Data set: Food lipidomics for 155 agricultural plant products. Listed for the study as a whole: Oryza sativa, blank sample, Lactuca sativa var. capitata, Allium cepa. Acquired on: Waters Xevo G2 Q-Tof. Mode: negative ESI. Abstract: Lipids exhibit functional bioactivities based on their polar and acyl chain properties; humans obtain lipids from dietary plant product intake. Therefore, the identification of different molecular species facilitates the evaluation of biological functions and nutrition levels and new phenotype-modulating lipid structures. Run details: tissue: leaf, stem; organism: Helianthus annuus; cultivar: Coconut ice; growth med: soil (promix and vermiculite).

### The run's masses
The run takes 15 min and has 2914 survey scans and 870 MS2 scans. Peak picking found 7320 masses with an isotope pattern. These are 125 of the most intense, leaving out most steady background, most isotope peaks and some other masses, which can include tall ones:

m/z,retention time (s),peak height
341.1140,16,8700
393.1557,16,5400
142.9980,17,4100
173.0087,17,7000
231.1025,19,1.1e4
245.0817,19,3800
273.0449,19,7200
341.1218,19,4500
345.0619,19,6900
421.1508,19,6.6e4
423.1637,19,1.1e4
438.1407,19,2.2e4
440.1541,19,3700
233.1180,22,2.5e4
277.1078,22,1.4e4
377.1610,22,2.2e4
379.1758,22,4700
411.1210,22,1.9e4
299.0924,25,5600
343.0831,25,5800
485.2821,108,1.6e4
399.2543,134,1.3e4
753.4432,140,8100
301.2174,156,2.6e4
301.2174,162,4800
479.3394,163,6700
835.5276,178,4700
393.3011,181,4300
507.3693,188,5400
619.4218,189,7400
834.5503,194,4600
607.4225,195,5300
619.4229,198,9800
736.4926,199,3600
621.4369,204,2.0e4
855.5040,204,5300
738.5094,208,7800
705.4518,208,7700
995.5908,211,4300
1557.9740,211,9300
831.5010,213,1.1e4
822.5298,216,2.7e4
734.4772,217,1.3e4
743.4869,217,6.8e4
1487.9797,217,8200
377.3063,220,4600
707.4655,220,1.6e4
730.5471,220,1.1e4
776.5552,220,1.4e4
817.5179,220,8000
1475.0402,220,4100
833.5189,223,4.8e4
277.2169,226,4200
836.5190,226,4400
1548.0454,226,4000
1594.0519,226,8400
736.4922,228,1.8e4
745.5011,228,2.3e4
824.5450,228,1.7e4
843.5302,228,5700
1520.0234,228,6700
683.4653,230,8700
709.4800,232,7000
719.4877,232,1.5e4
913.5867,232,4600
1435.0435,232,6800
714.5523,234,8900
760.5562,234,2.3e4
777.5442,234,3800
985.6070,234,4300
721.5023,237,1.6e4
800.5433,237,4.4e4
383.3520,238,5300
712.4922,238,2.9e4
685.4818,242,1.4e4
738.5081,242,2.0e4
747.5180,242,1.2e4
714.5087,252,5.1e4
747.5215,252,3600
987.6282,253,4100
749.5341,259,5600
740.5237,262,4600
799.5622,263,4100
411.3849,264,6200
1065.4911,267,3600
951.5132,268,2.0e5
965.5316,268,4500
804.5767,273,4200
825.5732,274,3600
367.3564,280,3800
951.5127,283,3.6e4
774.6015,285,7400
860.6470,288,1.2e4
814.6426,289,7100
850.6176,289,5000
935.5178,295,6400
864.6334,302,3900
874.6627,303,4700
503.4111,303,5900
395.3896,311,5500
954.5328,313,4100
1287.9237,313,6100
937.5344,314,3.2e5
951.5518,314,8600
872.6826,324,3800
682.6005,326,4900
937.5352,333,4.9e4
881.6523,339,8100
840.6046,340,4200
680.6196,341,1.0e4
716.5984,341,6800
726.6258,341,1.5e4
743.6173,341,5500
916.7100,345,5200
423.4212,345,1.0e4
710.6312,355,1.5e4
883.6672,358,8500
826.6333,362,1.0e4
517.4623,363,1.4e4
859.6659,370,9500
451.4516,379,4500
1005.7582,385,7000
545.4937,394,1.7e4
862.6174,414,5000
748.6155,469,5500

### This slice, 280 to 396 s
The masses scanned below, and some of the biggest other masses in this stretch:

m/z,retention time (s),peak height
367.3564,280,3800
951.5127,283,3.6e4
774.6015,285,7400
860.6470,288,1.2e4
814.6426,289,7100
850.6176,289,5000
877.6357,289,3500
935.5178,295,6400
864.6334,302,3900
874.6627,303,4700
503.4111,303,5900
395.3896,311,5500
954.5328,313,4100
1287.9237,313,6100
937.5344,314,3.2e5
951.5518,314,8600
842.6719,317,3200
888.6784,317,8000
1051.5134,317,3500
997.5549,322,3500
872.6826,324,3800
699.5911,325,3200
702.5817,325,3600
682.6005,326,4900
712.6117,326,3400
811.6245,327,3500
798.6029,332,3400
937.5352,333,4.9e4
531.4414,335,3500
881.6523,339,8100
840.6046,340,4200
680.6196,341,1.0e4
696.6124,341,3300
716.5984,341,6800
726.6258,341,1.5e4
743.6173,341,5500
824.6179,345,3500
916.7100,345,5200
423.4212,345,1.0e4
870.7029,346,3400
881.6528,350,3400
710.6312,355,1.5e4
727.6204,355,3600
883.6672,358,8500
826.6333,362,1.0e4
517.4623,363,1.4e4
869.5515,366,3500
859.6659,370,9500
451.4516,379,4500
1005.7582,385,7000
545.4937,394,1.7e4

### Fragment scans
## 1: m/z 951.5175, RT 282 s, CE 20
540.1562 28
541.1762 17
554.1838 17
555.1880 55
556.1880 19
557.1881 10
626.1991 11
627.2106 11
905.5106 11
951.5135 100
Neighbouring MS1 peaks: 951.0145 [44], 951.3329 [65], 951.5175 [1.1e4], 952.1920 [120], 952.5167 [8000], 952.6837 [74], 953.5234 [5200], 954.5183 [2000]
Mass differences fit CH2O2 to 905.5106.

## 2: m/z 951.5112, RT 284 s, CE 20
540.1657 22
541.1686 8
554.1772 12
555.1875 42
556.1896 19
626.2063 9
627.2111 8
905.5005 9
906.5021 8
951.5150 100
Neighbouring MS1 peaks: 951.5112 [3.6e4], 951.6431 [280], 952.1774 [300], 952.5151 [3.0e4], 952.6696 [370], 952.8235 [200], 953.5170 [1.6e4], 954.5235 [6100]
Mass differences fit CH2O2 to 905.5005.

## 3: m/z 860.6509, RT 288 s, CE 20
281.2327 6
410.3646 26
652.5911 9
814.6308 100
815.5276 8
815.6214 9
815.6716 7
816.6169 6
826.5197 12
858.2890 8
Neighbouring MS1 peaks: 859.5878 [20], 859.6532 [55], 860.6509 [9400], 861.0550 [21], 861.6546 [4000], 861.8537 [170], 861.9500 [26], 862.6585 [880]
The ion is C47H90NO12-. A better scan would help confirm this. Some main peaks are unassigned, so the spectrum may be mixed.

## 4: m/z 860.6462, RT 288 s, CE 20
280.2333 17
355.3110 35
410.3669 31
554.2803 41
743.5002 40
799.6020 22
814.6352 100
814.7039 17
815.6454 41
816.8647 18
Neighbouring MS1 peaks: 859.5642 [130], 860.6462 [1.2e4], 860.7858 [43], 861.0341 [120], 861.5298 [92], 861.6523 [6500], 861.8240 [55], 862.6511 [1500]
The ion is C47H90NO12-.

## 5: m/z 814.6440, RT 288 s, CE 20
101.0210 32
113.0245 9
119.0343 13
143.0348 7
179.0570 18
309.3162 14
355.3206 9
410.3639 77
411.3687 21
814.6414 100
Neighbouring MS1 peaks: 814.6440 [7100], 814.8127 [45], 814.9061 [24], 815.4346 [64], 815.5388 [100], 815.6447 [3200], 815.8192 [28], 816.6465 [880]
Elutes with scan 3, and the two masses fit one molecule, C46H89NO10, as [M+HCOO]- there and [M-H]- here. Tentatively the lipid HexCer 40:1;O4 (C46H89NO10, [M-H]-).
Fragment ions:
814.6414: C46H88NO10- precursor
410.3639: C25H48NO3-
355.3206: C22H43O3-
309.3162: C21H41O-
143.0348: C6H7O4-
119.0343: C4H7O4-
113.0245: C5H5O3-

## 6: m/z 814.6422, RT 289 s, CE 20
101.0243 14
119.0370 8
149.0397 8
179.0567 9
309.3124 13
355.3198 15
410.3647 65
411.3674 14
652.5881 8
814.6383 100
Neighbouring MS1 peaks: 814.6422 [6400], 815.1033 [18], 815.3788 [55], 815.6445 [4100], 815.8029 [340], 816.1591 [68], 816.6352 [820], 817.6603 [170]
Elutes with scan 3, and the two masses fit one molecule, C46H89NO10, as [M+HCOO]- there and [M-H]- here. Tentatively the lipid HexCer 40:1;O4 (C46H89NO10, [M-H]-).
Fragment ions:
814.6383: C46H88NO10- precursor
652.5881: C40H78NO5-
410.3647: C25H48NO3-
355.3198: C22H43O3-
179.0567: C6H11O6-
119.0370: C7H5NO-•
101.0243: C4H5O3-

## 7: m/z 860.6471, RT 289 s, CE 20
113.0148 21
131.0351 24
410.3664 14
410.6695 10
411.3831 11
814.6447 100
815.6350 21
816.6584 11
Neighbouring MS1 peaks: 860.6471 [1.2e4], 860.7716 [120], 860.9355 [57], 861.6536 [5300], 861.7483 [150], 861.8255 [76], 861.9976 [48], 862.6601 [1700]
Elutes with scan 5, and together they fit one molecule, C46H89NO10, as [M-H]- there and [M+HCOO]- here. That would make the ion C47H90NO12-.

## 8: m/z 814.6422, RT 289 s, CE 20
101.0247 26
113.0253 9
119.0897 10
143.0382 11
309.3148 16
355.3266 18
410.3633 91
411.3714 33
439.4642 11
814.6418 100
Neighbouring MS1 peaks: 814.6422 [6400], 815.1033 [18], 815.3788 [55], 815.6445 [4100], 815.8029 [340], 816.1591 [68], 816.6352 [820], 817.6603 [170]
Elutes with scan 3, and together they fit one molecule, C46H89NO10, as [M+HCOO]- there and [M-H]- here. Tentatively the lipid HexCer 40:1;O4 (C46H89NO10, [M-H]-).
Fragment ions:
814.6418: C46H88NO10- precursor
410.3633: C25H48NO3-
309.3148: C21H41O-
143.0382: C9H5NO-•
101.0247: C4H5O3-

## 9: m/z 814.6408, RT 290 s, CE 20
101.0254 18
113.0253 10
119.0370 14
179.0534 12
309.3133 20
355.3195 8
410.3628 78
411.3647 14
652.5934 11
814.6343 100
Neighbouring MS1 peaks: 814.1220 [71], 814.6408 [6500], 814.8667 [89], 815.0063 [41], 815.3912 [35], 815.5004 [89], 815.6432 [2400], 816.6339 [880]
Comes out with scan 3, and together they fit one molecule, C46H89NO10, as [M+HCOO]- there and [M-H]- here. Tentatively the lipid HexCer 40:1;O4 (C46H89NO10, [M-H]-). Another ion of the same compound would help confirm this.
Fragment ions:
814.6343: C46H88NO10- precursor
410.3628: C25H48NO3-
355.3195: C22H43O3-
119.0370: C7H5NO-•

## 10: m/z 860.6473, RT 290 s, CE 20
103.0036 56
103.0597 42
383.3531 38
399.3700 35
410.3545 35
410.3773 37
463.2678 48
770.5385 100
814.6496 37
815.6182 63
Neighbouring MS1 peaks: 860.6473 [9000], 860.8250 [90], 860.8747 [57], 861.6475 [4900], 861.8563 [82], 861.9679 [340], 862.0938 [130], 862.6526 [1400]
Elutes with scan 5, and together they fit one molecule, C46H89NO10, as [M-H]- there and [M+HCOO]- here. The ion is then C47H90NO12-.
Fragment ions:
463.2678: C26H39O7-
410.3773: C29H48N-
410.3545: C29H46O-•
383.3531: C24H47O3-
103.0036: C3H3O4-

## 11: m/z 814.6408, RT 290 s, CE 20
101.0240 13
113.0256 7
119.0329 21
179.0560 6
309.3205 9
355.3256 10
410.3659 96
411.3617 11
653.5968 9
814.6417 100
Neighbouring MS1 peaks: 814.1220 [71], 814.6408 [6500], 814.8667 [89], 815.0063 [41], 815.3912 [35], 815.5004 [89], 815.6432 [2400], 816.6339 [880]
Appears at about the same time as scan 3, and the two masses fit one molecule, C46H89NO10, as [M+HCOO]- there and [M-H]- here. That would make the ion C46H88NO10-.

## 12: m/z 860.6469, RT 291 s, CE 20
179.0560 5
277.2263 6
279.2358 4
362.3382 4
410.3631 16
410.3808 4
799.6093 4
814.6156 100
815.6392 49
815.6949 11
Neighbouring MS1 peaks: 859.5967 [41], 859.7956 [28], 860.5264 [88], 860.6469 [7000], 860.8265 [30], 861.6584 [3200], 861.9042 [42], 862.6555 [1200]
Elutes with scan 5, and the two masses fit one molecule, C46H89NO10, as [M-H]- there and [M+HCOO]- here. So this ion is probably C47H90NO12-.
Fragment ions:
814.6156: C46H86O11-•
410.3808: C29H48N-
410.3631: C25H48NO3-
179.0560: C6H11O6-

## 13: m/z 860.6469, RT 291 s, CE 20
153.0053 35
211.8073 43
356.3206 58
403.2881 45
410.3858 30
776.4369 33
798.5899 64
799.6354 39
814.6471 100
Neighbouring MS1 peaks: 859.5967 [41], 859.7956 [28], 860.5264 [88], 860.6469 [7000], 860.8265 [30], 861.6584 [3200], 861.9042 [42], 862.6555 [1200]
Comes out with scan 5, and the two masses fit one molecule, C46H89NO10, as [M-H]- there and [M+HCOO]- here. The ion is then C47H90NO12-.

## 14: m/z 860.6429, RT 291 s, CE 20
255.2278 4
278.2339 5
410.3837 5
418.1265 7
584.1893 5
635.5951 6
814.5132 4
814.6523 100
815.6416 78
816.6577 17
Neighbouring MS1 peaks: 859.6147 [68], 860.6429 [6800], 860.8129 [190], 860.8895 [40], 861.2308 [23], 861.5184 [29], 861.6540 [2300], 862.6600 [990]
Comes out with scan 5, and together they fit one molecule, C46H89NO10, as [M-H]- there and [M+HCOO]- here. That would make the ion C47H90NO12-.

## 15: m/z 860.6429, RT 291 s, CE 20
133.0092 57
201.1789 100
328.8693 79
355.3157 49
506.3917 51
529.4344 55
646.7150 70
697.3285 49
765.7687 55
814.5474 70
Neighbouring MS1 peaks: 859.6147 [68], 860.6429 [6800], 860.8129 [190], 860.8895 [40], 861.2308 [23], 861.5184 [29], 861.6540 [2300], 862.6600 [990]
Elutes with scan 5, and together they fit one molecule, C46H89NO10, as [M-H]- there and [M+HCOO]- here. The ion is then C47H90NO12-.

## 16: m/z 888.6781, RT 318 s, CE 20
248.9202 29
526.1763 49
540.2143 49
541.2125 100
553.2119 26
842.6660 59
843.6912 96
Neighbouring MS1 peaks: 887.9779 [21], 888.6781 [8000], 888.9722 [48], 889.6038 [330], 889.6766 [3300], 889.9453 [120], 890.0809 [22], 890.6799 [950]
Tentative composition C49H94NO12-. Some main peaks are unassigned, so the spectrum may be mixed.

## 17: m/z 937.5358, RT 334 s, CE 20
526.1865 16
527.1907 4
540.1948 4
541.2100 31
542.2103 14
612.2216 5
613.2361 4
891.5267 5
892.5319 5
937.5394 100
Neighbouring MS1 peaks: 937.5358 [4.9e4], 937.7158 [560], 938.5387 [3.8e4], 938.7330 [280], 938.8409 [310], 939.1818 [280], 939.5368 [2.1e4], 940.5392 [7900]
Mass differences fit CH2O2 to 891.5267.

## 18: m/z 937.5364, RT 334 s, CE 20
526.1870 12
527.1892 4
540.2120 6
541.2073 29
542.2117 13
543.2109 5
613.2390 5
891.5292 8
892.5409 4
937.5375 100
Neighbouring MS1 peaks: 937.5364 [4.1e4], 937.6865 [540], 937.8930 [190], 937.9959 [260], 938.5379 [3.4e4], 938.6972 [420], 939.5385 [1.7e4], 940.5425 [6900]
Mass differences fit CH2O2 to 891.5292.

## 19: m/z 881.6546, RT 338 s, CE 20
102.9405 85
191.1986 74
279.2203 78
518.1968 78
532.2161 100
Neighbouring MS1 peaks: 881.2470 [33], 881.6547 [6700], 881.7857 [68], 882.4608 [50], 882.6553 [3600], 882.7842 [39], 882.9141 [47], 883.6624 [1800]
Tentative composition C54H89O9-. A better scan would help confirm this.

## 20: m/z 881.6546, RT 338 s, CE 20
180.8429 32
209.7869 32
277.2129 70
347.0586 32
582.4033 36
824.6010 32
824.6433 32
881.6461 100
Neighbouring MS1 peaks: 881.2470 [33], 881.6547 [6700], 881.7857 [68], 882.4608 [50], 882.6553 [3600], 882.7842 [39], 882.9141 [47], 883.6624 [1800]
Tentative composition C54H89O9-. A better scan would help confirm this.

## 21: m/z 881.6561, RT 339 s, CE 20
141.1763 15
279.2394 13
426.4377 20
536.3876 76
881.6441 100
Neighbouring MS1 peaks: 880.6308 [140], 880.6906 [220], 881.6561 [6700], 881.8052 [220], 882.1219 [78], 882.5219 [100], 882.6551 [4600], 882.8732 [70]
[M+HCOO]- of C53H88O7; a weak lead is CCC=CCC=CCC=CCCCCCCCC(=O)OCC1OC(OC2CCC3(C)C(=CCC4C3CCC3(C)C(C(C)CCC(CC)C(C)C)CCC43)C2)C(O)C(O)C1O or something close to it. A better scan would help confirm this.
Structure candidates for C53H88O7 [M+HCOO]-, most likely first:
CCC=CCC=CCC=CCCCCCCCC(=O)OCC1OC(OC2CCC3(C)C(=CCC4C3CCC3(C)C(C(C)CCC(CC)C(C)C)CCC43)C2)C(O)C(O)C1O (27%)
something else (73%)
Fragment ions:
881.6441: C54H89O9- precursor
536.3876: C35H52O4-•

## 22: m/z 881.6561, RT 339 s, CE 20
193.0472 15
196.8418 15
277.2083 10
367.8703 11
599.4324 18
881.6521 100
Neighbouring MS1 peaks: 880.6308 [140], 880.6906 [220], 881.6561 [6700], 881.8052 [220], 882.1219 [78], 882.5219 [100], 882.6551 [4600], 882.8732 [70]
Tentative composition C54H89O9-. A better scan would help confirm this.

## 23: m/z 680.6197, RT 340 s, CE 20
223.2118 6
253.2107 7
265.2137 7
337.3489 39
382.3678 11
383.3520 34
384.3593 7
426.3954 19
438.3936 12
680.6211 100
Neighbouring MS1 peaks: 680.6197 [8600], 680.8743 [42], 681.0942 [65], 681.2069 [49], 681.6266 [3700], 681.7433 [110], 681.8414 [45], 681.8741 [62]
Lipid Cer 42:1;O4 (C42H83NO5, [M-H]-); chains and positions are not fixed. Another ion of the same compound would help confirm this.
Fragment ions:
680.6211: C42H82NO5- precursor
438.3936: C27H52NO3-
426.3954: C26H52NO3-
383.3520: C24H47O3-
382.3678: C24H48NO2-
337.3489: C23H45O-

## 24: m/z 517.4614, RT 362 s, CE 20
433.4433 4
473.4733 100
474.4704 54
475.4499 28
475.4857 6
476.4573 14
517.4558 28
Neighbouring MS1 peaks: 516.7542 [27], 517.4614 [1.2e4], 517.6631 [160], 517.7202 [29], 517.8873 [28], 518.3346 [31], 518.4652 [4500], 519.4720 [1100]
Ion C34H61O3-, likely [M-H]- of C34H62O3; structure open. Class: Pyrans.
Structure candidates for C34H62O3 [M-H]-, most likely first:
CCCCCCCCCCCCCCCCCCCCCCCCCCCCCc1cc(O)cc(=O)o1 (in silico) (13%)
CCCCCCCCCCCCCCCCCCCCCCCCCCC(C)Cc1cc(O)cc(=O)o1 (in silico) (3%)
something else (84%)
Fragment ions:
517.4558: C34H61O3- precursor
475.4499: C32H59O2-
473.4733: C33H61O-

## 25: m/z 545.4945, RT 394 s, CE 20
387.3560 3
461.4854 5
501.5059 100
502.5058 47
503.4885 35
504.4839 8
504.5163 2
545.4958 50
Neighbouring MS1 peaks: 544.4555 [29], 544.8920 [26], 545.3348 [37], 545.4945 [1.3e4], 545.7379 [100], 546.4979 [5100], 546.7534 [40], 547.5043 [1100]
Ion C36H65O3-, likely [M-H]- of C36H66O3; structure open. Class: Pyrans.
Structure candidates for C36H66O3 [M-H]-, most likely first:
CCCCCCCCCCCCCCCCCCCCCCCCCCCCCCCc1cc(O)cc(=O)o1 (in silico) (12%)
something else (88%)
Fragment ions:
545.4958: C36H65O3- precursor
501.5059: C35H65O-

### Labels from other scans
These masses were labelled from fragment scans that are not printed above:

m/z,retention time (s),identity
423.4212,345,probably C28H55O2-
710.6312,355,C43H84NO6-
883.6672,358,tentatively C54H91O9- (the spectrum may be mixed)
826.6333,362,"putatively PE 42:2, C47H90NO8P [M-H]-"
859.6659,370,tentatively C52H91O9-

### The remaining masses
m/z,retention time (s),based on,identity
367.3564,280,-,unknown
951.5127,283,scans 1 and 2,unknown
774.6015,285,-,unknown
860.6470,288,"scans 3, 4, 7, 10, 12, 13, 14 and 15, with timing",probably [M+HCOO]- of the molecule that gives 814.6426 (tentatively HexCer 40:1;O4)
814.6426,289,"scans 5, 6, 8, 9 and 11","tentatively HexCer 40:1;O4, C46H89NO10 [M-H]-"
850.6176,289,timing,probably [M+Cl]- of the molecule that gives 814.6426 (tentatively HexCer 40:1;O4)
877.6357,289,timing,probably [M+NO3]- of the molecule that gives 814.6426 (tentatively HexCer 40:1;O4)
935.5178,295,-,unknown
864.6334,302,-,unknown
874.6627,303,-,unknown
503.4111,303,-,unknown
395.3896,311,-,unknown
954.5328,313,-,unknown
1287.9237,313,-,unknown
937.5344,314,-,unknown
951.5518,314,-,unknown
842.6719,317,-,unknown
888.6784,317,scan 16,tentatively C49H94NO12- (the spectrum may be mixed)
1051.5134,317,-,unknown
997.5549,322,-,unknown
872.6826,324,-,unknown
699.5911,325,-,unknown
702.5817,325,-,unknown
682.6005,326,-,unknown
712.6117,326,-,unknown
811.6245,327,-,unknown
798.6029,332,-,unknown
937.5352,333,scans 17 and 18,unknown
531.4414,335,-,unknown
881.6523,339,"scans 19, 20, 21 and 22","tentatively CCC=CCC=CCC=CCCCCCCCC(=O)OCC1OC(OC2CCC3(C)C(=CCC4C3CCC3(C)C(C(C)CCC(CC)C(C)C)CCC43)C2)C(O)C(O)C1O or an isomer, C53H88O7 [M+HCOO]-"
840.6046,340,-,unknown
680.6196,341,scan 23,"likely Cer 42:1;O4, C42H83NO5 [M-H]-"
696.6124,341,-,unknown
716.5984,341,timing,probably [M+Cl]- of the molecule that gives 680.6196 (likely Cer 42:1;O4)
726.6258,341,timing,probably [M+HCOO]- of the molecule that gives 680.6196 (likely Cer 42:1;O4)
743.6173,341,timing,probably [M+NO3]- of the molecule that gives 680.6196 (likely Cer 42:1;O4)
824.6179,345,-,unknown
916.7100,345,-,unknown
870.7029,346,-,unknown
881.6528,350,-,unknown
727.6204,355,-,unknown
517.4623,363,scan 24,probably C34H62O3 [M-H]-
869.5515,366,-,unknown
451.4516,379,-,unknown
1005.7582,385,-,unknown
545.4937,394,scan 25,probably C36H66O3 [M-H]-

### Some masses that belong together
- At 289 s, 4 masses probably come from one molecule, tentatively HexCer 40:1;O4 (C46H89NO10): 814.6426 [M-H]-, 860.6470 [M+HCOO]-, 850.6176 [M+Cl]- and 877.6357 [M+NO3]-.
- At 341 s, 4 masses probably come from one molecule, likely Cer 42:1;O4 (C42H83NO5): 680.6196 [M-H]-, 726.6258 [M+HCOO]-, 716.5984 [M+Cl]- and 743.6173 [M+NO3]-.